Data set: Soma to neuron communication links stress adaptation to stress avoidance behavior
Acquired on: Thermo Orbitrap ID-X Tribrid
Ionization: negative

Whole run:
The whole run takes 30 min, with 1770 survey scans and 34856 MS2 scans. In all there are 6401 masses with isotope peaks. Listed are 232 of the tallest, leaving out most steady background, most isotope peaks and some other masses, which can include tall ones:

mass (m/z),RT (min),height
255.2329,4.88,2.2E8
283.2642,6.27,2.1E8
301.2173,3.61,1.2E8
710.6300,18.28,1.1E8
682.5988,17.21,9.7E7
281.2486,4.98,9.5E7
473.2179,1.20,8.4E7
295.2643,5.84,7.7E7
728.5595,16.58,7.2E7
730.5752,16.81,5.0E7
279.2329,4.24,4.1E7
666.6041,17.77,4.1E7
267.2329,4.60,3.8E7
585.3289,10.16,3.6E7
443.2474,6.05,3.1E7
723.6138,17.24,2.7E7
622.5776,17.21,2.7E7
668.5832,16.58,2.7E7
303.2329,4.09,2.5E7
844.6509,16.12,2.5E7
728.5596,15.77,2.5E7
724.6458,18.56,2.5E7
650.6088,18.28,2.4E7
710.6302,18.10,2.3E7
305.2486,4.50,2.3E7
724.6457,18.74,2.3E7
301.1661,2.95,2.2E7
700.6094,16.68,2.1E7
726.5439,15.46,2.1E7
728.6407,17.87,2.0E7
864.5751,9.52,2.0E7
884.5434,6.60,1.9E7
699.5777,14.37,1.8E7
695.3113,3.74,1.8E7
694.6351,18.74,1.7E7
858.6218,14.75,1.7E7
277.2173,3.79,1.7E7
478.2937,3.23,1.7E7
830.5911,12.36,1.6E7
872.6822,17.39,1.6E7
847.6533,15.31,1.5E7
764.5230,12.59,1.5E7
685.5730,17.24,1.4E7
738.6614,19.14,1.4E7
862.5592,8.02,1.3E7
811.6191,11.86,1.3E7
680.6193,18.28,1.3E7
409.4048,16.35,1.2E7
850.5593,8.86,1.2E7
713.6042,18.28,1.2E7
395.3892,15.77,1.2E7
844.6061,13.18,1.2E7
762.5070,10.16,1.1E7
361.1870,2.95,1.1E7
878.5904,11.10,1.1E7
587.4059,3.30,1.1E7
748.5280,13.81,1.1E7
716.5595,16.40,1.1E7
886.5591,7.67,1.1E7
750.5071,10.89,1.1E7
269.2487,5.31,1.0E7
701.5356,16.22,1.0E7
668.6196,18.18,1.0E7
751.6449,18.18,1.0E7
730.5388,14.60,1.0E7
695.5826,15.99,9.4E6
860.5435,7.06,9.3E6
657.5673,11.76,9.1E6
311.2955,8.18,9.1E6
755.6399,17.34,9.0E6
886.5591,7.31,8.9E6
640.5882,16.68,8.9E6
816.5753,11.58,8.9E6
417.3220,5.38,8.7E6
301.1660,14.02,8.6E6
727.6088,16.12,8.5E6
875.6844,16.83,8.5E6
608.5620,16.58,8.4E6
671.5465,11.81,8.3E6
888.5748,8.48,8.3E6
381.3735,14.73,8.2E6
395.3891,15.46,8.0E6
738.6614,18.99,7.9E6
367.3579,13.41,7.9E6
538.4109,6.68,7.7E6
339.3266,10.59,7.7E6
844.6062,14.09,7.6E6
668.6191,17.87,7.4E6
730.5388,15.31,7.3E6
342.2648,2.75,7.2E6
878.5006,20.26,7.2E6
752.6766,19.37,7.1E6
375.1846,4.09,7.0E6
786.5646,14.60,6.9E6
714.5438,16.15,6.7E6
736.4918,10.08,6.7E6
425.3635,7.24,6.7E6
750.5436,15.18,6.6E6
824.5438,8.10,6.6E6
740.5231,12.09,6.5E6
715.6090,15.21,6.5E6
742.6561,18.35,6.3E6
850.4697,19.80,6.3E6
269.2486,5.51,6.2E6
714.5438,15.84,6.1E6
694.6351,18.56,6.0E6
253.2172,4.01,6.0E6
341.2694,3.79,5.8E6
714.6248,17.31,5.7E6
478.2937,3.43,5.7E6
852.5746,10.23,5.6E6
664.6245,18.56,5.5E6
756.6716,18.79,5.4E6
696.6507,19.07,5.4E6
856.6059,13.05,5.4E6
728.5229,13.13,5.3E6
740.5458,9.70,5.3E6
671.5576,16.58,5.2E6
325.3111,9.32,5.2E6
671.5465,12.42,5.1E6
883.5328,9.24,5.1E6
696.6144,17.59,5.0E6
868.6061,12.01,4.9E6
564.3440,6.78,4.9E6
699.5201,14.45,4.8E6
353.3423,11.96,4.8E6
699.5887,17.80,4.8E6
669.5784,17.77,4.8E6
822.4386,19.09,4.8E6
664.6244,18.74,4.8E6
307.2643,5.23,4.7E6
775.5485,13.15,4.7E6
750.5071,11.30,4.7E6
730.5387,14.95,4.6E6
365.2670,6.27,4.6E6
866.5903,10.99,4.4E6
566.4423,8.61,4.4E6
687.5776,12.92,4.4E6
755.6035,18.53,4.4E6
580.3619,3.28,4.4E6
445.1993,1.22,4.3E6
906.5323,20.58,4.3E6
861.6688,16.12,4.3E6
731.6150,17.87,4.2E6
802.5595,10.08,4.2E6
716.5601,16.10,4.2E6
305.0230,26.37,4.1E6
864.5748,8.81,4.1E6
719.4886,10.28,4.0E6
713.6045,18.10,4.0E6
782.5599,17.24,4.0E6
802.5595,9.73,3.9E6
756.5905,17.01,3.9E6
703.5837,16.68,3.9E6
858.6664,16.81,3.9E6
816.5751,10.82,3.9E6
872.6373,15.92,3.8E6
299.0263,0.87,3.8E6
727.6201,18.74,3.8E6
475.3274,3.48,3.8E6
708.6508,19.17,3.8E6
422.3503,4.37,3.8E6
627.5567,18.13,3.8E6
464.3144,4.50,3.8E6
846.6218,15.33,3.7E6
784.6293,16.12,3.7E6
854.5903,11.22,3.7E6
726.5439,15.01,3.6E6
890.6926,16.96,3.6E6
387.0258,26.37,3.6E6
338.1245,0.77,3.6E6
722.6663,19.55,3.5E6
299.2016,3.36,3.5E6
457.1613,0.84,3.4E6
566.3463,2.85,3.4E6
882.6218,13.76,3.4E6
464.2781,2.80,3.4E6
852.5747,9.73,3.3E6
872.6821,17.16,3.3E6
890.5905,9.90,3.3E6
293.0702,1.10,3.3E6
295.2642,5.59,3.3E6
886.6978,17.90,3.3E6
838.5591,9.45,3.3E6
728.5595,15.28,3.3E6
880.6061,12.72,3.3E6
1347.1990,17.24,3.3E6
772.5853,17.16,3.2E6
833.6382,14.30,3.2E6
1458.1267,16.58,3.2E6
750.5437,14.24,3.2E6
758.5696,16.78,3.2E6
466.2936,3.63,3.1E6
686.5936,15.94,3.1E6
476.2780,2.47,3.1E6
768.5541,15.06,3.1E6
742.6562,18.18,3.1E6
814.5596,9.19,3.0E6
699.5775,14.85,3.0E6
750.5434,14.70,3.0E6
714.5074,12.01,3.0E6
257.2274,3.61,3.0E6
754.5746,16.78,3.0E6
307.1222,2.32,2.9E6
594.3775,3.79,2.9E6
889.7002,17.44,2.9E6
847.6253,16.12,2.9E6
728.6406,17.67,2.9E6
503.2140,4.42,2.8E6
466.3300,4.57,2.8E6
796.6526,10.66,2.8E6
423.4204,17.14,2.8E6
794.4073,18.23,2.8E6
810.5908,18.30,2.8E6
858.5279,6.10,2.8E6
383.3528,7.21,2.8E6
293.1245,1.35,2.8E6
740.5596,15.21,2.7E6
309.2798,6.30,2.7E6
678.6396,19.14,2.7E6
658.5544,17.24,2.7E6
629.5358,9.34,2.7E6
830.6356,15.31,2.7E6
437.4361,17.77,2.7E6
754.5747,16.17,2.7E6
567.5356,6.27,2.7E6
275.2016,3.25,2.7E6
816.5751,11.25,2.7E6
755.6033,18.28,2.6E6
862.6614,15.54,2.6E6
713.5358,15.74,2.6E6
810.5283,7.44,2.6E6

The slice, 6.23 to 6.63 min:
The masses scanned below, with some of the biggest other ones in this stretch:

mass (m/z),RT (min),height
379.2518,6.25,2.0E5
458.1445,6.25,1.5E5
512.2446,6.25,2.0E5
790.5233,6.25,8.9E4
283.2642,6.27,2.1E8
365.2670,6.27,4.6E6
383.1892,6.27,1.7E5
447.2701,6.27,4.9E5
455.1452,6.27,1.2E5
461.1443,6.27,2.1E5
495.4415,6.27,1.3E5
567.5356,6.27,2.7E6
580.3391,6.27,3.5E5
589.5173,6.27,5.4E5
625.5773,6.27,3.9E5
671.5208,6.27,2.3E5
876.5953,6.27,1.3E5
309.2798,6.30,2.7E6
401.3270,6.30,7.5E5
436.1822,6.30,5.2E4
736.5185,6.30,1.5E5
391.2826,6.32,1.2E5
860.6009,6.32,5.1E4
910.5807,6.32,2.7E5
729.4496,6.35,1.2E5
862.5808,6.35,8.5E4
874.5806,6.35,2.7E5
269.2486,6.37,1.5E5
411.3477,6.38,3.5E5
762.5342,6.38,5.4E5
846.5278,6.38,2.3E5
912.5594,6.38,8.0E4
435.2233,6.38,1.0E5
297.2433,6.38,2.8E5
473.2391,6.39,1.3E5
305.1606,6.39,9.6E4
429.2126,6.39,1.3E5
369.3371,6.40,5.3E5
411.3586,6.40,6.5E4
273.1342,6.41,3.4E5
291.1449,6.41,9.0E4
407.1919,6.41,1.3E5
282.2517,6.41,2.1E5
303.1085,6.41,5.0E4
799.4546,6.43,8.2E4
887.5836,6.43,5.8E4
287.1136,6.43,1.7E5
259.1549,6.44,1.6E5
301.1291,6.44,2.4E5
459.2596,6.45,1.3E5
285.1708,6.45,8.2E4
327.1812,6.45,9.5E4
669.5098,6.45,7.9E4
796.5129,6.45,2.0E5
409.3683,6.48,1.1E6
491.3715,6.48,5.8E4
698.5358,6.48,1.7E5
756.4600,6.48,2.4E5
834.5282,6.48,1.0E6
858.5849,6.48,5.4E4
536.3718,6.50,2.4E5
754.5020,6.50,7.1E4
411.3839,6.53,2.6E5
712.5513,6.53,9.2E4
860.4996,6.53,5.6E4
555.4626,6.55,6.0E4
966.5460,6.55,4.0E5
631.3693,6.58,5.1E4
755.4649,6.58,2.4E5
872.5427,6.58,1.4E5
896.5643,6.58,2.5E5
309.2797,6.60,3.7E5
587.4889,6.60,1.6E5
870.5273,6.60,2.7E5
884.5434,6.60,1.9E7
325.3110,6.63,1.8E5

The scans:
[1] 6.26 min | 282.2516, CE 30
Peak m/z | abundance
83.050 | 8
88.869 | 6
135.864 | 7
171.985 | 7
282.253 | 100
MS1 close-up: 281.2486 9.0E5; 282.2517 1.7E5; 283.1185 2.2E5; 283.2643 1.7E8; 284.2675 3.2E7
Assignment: Tentative composition C18H33O2-. What was isolated is the M+1 isotope of that ion.

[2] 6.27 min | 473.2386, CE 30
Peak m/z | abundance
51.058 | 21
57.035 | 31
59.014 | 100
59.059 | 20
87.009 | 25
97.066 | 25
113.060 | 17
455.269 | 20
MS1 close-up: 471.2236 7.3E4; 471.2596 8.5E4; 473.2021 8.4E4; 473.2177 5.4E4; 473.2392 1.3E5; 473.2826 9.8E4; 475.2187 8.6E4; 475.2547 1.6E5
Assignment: Tentative composition C23H37O10-. This ion alone may not settle the call. The spectrum may be mixed.
Assigned peaks:
57.035 C3H5O-
59.014 C2H3O2-
87.009 C3H3O3-
97.066 C6H9O-

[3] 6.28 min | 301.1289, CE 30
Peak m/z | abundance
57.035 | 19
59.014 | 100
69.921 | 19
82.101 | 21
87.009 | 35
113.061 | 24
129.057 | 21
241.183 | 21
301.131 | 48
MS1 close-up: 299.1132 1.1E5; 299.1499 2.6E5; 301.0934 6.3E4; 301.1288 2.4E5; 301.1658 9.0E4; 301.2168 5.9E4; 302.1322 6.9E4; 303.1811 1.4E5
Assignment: Composition C14H21O7-; not identified further.
Assigned peaks:
57.035 C3H5O-
59.014 C2H3O2-
87.009 C3H3O3-
113.061 C6H9O2-
129.057 C6H9O3-
301.131 C14H21O7- (precursor)

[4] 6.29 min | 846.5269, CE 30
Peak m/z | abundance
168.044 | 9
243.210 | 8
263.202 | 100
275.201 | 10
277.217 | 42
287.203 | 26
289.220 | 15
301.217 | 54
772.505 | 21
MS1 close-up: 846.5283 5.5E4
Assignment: Composition C47H77NO10P-; not identified further. Likely class: Glycerophospholipids.
Assigned peaks:
263.202 C17H27O2-
275.201 C18H27O2-
277.217 C18H29O2-
301.217 C20H29O2-
772.505 C45H73O8P-•

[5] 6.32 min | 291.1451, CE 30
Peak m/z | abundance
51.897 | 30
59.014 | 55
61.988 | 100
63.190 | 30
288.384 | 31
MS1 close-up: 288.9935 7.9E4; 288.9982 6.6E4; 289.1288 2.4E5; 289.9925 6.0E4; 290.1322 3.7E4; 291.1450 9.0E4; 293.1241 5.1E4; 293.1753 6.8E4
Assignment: Tentative composition C13H23O7-. This ion alone may not settle the call. Some main peaks are unassigned, so the spectrum may be mixed.

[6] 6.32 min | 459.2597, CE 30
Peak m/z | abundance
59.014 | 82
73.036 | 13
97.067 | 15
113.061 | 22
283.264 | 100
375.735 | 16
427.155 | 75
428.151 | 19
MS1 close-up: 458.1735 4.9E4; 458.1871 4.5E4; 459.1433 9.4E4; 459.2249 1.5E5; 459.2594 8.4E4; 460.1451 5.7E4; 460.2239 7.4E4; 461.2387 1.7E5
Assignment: Tentative composition C23H39O9-. A better scan would help confirm this. The spectrum may be mixed.
Assigned peaks:
59.014 C2H3O2-
97.067 C6H9O-
113.061 C6H9O2-
283.264 C18H35O2-

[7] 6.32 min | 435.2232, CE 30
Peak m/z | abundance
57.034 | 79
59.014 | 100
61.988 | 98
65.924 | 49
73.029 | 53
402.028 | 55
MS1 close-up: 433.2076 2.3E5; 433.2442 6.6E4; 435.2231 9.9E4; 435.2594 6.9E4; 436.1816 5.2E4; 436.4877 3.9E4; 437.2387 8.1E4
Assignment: Tentative composition C20H35O10-. A better scan would help confirm this.
Assigned peaks:
57.034 C3H5O-
59.014 C2H3O2-
73.029 C3H5O2-

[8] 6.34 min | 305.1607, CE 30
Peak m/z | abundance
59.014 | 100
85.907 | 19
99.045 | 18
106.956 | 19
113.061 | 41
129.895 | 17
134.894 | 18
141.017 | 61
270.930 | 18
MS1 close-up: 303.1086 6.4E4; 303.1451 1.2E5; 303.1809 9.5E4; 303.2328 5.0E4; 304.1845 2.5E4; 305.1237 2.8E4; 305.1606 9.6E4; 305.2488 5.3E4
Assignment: Tentative composition C14H25O7-. A better scan would help confirm this.
Assigned peaks:
59.014 C2H3O2-
99.045 C5H7O2-
113.061 C6H9O2-

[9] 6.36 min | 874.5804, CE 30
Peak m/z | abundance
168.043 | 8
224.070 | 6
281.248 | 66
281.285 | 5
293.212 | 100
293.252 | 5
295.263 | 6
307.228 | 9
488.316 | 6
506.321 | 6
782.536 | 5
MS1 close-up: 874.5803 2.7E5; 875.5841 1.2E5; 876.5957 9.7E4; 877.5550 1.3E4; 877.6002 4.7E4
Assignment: Likely the lipid PC 36:3;O2 (C44H82NO10P, [M+CH3COO]-).
Assigned peaks:
168.043 C4H11NO4P-
224.070 C7H15NO5P-
281.248 C18H33O2-
281.285 C19H37O-
293.212 C18H29O3-
295.263 C19H35O2-
307.228 C19H31O3-
488.316 C25H47NO6P-
782.536 C43H77NO9P- (C3H8O3 lost)

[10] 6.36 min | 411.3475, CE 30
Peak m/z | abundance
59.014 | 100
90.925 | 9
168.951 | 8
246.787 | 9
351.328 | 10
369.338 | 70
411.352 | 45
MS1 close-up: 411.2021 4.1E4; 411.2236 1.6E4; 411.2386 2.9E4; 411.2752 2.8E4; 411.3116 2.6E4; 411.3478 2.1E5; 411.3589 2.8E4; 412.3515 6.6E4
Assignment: Composition C25H47O4-; not identified further.
Assigned peaks:
59.014 C2H3O2-
369.338 C23H45O3- (C2H2O lost)
411.352 C25H47O4- (precursor)

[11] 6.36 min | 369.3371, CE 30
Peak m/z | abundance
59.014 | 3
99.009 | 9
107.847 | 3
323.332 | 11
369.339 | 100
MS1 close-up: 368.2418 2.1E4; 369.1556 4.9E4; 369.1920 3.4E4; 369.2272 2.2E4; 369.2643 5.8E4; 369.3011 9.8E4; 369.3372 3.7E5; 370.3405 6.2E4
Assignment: Composition C23H45O3-; not identified further.
Assigned peaks:
59.014 C2H3O2-
323.332 C22H43O- (CH2O2 lost)
369.339 C23H45O3- (precursor)

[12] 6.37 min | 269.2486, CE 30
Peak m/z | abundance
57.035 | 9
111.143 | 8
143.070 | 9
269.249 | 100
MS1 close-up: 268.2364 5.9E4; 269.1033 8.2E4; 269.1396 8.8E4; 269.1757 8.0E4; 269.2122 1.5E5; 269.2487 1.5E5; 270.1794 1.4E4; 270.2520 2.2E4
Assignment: Composition C17H33O2-; not identified further. May be an in-source fragment. The spectrum may be mixed.

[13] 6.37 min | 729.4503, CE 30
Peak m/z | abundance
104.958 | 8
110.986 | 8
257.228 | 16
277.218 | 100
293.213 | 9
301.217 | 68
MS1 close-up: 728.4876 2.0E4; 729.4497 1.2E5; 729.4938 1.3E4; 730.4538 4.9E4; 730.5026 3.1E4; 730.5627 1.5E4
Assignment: Ion C42H66O8P-, likely [M-H]- of C42H67O8P; structure open. Likely class: Glycerophospholipids.
Assigned peaks:
110.986 CH4O4P-
257.228 C19H29-
277.218 C18H29O2-
293.213 C18H29O3-
301.217 C20H29O2-

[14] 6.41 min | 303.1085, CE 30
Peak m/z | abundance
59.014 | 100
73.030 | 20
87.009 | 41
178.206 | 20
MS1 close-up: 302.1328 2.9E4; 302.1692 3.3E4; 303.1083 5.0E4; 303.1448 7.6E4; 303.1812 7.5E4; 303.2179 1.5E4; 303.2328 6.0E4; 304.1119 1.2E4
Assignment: Tentative composition C13H19O8-. A better scan would help confirm this. The spectrum may be mixed.
Assigned peaks:
59.014 C2H3O2-
73.030 C3H5O2-
87.009 C3H3O3-

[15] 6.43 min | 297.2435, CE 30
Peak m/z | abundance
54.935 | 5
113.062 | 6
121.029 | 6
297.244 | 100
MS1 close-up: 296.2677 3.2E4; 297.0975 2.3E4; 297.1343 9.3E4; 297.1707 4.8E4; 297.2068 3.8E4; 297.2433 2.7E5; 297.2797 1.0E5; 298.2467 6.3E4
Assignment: Tentative composition C18H33O3-. A better scan would help confirm this. The spectrum may be mixed.

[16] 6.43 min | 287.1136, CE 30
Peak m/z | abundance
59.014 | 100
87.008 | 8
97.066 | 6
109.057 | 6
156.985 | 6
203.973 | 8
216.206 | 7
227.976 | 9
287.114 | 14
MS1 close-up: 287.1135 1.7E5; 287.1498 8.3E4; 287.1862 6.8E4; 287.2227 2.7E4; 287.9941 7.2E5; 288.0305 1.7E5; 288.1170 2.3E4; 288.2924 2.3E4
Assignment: Tentative composition C13H19O7-. The spectrum may be mixed.
Assigned peaks:
59.014 C2H3O2-
87.008 C3H3O3-
97.066 C6H9O-
287.114 C13H19O7- (precursor)

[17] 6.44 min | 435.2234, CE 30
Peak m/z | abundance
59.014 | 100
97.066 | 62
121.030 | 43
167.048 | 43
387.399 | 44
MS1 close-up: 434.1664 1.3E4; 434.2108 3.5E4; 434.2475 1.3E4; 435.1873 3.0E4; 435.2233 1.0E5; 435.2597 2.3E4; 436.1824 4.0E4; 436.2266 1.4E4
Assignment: Composition C20H35O10-; not identified further. A better scan would help confirm this.
Assigned peaks:
59.014 C2H3O2-
97.066 C6H9O-
121.030 C7H5O2-

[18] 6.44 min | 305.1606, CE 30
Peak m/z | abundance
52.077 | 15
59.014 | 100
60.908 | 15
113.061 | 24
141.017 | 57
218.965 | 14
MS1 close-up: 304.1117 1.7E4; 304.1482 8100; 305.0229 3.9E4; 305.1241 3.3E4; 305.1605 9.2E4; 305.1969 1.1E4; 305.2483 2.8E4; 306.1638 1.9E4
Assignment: Tentative composition C14H25O7-. A better scan would help confirm this. The spectrum may be mixed.
Assigned peaks:
59.014 C2H3O2-
113.061 C6H9O2-

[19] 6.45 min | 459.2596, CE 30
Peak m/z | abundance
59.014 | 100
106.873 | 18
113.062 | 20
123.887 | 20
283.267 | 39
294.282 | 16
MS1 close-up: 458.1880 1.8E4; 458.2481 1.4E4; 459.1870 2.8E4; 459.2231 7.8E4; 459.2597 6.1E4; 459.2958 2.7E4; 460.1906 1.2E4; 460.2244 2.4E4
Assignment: Tentative composition C23H39O9-. A better scan would help confirm this. The spectrum may be mixed.
Assigned peaks:
59.014 C2H3O2-
113.062 C6H9O2-

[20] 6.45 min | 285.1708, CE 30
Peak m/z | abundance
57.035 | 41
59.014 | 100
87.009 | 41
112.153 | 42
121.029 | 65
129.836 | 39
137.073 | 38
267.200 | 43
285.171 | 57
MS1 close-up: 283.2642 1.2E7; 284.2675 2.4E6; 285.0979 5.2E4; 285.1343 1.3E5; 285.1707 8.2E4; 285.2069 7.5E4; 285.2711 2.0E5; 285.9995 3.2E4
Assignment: Tentative composition C15H25O5-. The spectrum may be mixed.
Assigned peaks:
57.035 C3H5O-
59.014 C2H3O2-
87.009 C3H3O3-
121.029 C7H5O2-
285.171 C15H25O5- (precursor)

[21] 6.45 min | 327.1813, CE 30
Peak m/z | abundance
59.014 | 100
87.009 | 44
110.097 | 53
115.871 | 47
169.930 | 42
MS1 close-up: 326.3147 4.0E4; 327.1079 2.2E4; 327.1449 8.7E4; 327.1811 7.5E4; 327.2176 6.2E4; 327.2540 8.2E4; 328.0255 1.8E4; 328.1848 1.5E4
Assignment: Tentative composition C17H27O6-. A better scan would help confirm this. The spectrum may be mixed.
Assigned peaks:
59.014 C2H3O2-
87.009 C3H3O3-

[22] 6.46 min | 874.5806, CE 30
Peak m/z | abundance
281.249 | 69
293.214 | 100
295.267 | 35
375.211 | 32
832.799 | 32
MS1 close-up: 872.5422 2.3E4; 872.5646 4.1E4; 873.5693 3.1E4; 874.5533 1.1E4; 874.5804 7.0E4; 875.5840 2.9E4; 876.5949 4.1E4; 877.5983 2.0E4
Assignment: Tentative composition C46H85NO12P-. A better scan would help confirm this.

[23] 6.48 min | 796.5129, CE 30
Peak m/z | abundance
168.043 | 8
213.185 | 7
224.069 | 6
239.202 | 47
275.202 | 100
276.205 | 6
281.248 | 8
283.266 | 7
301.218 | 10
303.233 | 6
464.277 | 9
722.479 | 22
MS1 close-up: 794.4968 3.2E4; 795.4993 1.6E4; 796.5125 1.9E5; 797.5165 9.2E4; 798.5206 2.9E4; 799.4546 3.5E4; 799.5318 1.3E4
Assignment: [M+CH3COO]- of PC 15:1_18:4, C41H72NO8P (rule-based lipid annotation).
Assigned peaks:
168.043 C4H11NO4P-
213.185 C13H25O2-
224.069 C7H15NO5P-
239.202 C15H27O2-
275.202 C18H27O2-
281.248 C18H33O2-
301.218 C20H29O2-
303.233 C20H31O2-
464.277 C22H43NO7P-
722.479 C40H69NO8P- (C3H6O2 lost)

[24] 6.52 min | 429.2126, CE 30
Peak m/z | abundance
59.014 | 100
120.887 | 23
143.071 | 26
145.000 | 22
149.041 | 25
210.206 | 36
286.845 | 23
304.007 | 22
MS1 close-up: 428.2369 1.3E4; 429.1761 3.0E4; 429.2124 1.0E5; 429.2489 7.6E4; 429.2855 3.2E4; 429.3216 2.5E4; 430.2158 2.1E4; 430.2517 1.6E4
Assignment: Tentative composition C21H33O9-. A better scan would help confirm this. The spectrum may be mixed.

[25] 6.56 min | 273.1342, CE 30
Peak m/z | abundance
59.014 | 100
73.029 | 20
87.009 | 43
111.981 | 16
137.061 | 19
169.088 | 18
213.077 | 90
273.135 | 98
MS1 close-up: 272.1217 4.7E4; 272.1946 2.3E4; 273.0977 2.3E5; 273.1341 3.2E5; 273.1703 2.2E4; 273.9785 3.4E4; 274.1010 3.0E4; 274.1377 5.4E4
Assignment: Composition C13H21O6-; not identified further.
Assigned peaks:
59.014 C2H3O2-
73.029 C3H5O2-
87.009 C3H3O3-
111.981 C4O4-•
137.061 C8H9O2-
169.088 C9H13O3-
213.077 C10H13O5- (C3H8O lost)
273.135 C13H21O6- (precursor)

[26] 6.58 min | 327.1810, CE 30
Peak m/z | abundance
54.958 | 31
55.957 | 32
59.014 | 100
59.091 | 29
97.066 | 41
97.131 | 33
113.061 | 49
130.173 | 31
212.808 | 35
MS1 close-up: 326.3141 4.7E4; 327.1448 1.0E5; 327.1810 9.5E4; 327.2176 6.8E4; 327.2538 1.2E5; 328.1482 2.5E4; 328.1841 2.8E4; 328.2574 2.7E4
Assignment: Tentative composition C17H27O6-. The spectrum may be mixed.

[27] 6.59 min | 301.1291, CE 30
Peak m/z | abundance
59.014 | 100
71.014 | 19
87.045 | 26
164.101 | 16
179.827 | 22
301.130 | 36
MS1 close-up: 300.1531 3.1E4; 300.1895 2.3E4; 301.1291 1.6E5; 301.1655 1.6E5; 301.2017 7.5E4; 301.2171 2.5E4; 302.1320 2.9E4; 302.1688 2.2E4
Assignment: Composition C14H21O7-; not identified further.
Assigned peaks:
59.014 C2H3O2-
71.014 C3H3O2-
87.045 C4H7O2-
301.130 C14H21O7- (precursor)

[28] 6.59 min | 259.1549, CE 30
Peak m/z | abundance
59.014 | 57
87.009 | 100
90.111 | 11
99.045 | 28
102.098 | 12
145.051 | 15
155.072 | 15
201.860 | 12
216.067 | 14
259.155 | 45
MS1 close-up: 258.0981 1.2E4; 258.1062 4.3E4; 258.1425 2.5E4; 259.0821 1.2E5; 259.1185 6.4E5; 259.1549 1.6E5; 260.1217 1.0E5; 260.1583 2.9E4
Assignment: Composition C13H23O5-; not identified further.
Assigned peaks:
59.014 C2H3O2-
87.009 C3H3O3-
99.045 C5H7O2-
145.051 C6H9O4-
155.072 C8H11O3-
259.155 C13H23O5- (precursor)

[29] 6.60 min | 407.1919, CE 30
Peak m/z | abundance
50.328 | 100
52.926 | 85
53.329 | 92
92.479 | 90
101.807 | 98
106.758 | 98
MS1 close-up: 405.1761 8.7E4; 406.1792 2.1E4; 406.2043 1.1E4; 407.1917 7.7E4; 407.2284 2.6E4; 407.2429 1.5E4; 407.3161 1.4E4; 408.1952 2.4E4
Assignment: Tentative composition C18H31O10-. A better scan would help confirm this. Some main peaks are unassigned, so the spectrum may be mixed.

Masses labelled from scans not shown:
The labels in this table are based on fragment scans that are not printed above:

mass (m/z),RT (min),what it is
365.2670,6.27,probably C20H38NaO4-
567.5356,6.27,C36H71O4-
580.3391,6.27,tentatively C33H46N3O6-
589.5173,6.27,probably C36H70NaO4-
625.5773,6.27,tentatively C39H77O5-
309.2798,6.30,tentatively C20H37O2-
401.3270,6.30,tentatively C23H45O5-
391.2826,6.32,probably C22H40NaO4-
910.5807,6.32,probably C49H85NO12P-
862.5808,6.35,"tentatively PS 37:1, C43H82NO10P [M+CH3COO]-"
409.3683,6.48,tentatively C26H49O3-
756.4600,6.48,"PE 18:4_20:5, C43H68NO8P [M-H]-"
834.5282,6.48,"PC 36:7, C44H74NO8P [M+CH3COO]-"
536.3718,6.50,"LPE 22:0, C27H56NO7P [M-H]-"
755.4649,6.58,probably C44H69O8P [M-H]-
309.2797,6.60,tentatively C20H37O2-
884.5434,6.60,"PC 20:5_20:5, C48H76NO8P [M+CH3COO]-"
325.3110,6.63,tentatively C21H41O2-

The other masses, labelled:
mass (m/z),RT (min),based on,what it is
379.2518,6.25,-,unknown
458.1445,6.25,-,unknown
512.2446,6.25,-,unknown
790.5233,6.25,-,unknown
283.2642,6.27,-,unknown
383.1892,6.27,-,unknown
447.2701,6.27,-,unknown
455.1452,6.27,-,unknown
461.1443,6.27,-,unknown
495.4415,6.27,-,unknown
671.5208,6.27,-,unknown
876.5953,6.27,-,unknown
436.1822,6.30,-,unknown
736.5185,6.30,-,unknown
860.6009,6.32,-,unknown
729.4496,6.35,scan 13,probably C42H67O8P [M-H]-
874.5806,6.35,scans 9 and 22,"likely PC 36:3;O2, C44H82NO10P [M+CH3COO]-"
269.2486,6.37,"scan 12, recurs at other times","probably C17H33O2- (the spectrum may be mixed) (perhaps background, or a peak's tail)"
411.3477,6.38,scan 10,C25H47O4-
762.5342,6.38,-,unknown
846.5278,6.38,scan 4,C47H77NO10P-
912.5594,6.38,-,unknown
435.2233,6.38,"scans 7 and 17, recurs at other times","tentatively C20H35O10- (perhaps background, or a peak's tail)"
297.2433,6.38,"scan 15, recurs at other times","tentatively C18H33O3- (the spectrum may be mixed) (perhaps background, or a peak's tail)"
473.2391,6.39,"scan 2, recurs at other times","tentatively C23H37O10- (the spectrum may be mixed) (perhaps background, or a peak's tail)"
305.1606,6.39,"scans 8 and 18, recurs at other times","tentatively C14H25O7- (perhaps background, or a peak's tail)"
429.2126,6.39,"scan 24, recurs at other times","tentatively C21H33O9- (the spectrum may be mixed) (perhaps background, or a peak's tail)"
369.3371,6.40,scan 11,C23H45O3-
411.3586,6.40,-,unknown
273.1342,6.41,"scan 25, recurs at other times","C13H21O6- (perhaps background, or a peak's tail)"
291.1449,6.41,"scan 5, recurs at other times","tentatively C13H23O7- (the spectrum may be mixed) (perhaps background, or a peak's tail)"
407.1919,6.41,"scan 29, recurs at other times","tentatively C18H31O10- (the spectrum may be mixed) (perhaps background, or a peak's tail)"
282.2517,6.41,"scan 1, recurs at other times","perhaps an isotope peak of C18H33O2- (perhaps background, or a peak's tail)"
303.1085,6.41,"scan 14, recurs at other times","tentatively C13H19O8- (the spectrum may be mixed) (perhaps background, or a peak's tail)"
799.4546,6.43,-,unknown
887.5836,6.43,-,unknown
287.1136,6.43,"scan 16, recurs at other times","tentatively C13H19O7- (the spectrum may be mixed) (perhaps background, or a peak's tail)"
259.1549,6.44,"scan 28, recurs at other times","C13H23O5- (perhaps background, or a peak's tail)"
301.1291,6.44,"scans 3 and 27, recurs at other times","C14H21O7- (perhaps background, or a peak's tail)"
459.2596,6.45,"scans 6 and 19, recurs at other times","tentatively C23H39O9- (the spectrum may be mixed) (perhaps background, or a peak's tail)"
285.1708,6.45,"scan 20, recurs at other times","tentatively C15H25O5- (the spectrum may be mixed) (perhaps background, or a peak's tail)"
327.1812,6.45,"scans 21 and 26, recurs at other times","tentatively C17H27O6- (the spectrum may be mixed) (perhaps background, or a peak's tail)"
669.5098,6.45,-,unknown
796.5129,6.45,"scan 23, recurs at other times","PC 15:1_18:4, C41H72NO8P [M+CH3COO]- (perhaps background, or a peak's tail)"
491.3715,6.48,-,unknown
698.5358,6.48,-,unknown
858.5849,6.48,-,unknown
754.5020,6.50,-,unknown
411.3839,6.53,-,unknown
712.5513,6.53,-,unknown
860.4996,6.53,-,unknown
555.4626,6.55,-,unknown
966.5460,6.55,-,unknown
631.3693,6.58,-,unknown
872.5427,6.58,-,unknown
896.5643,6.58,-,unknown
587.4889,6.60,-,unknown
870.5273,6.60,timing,probably [M+HCOO]- of the molecule that gives 884.5434 (PC 20:5_20:5)

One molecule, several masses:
- At 6.60 min, 2 masses probably come from one molecule, PC 20:5_20:5 (C48H76NO8P): 884.5434 [M+CH3COO]- and 870.5273 [M+HCOO]-.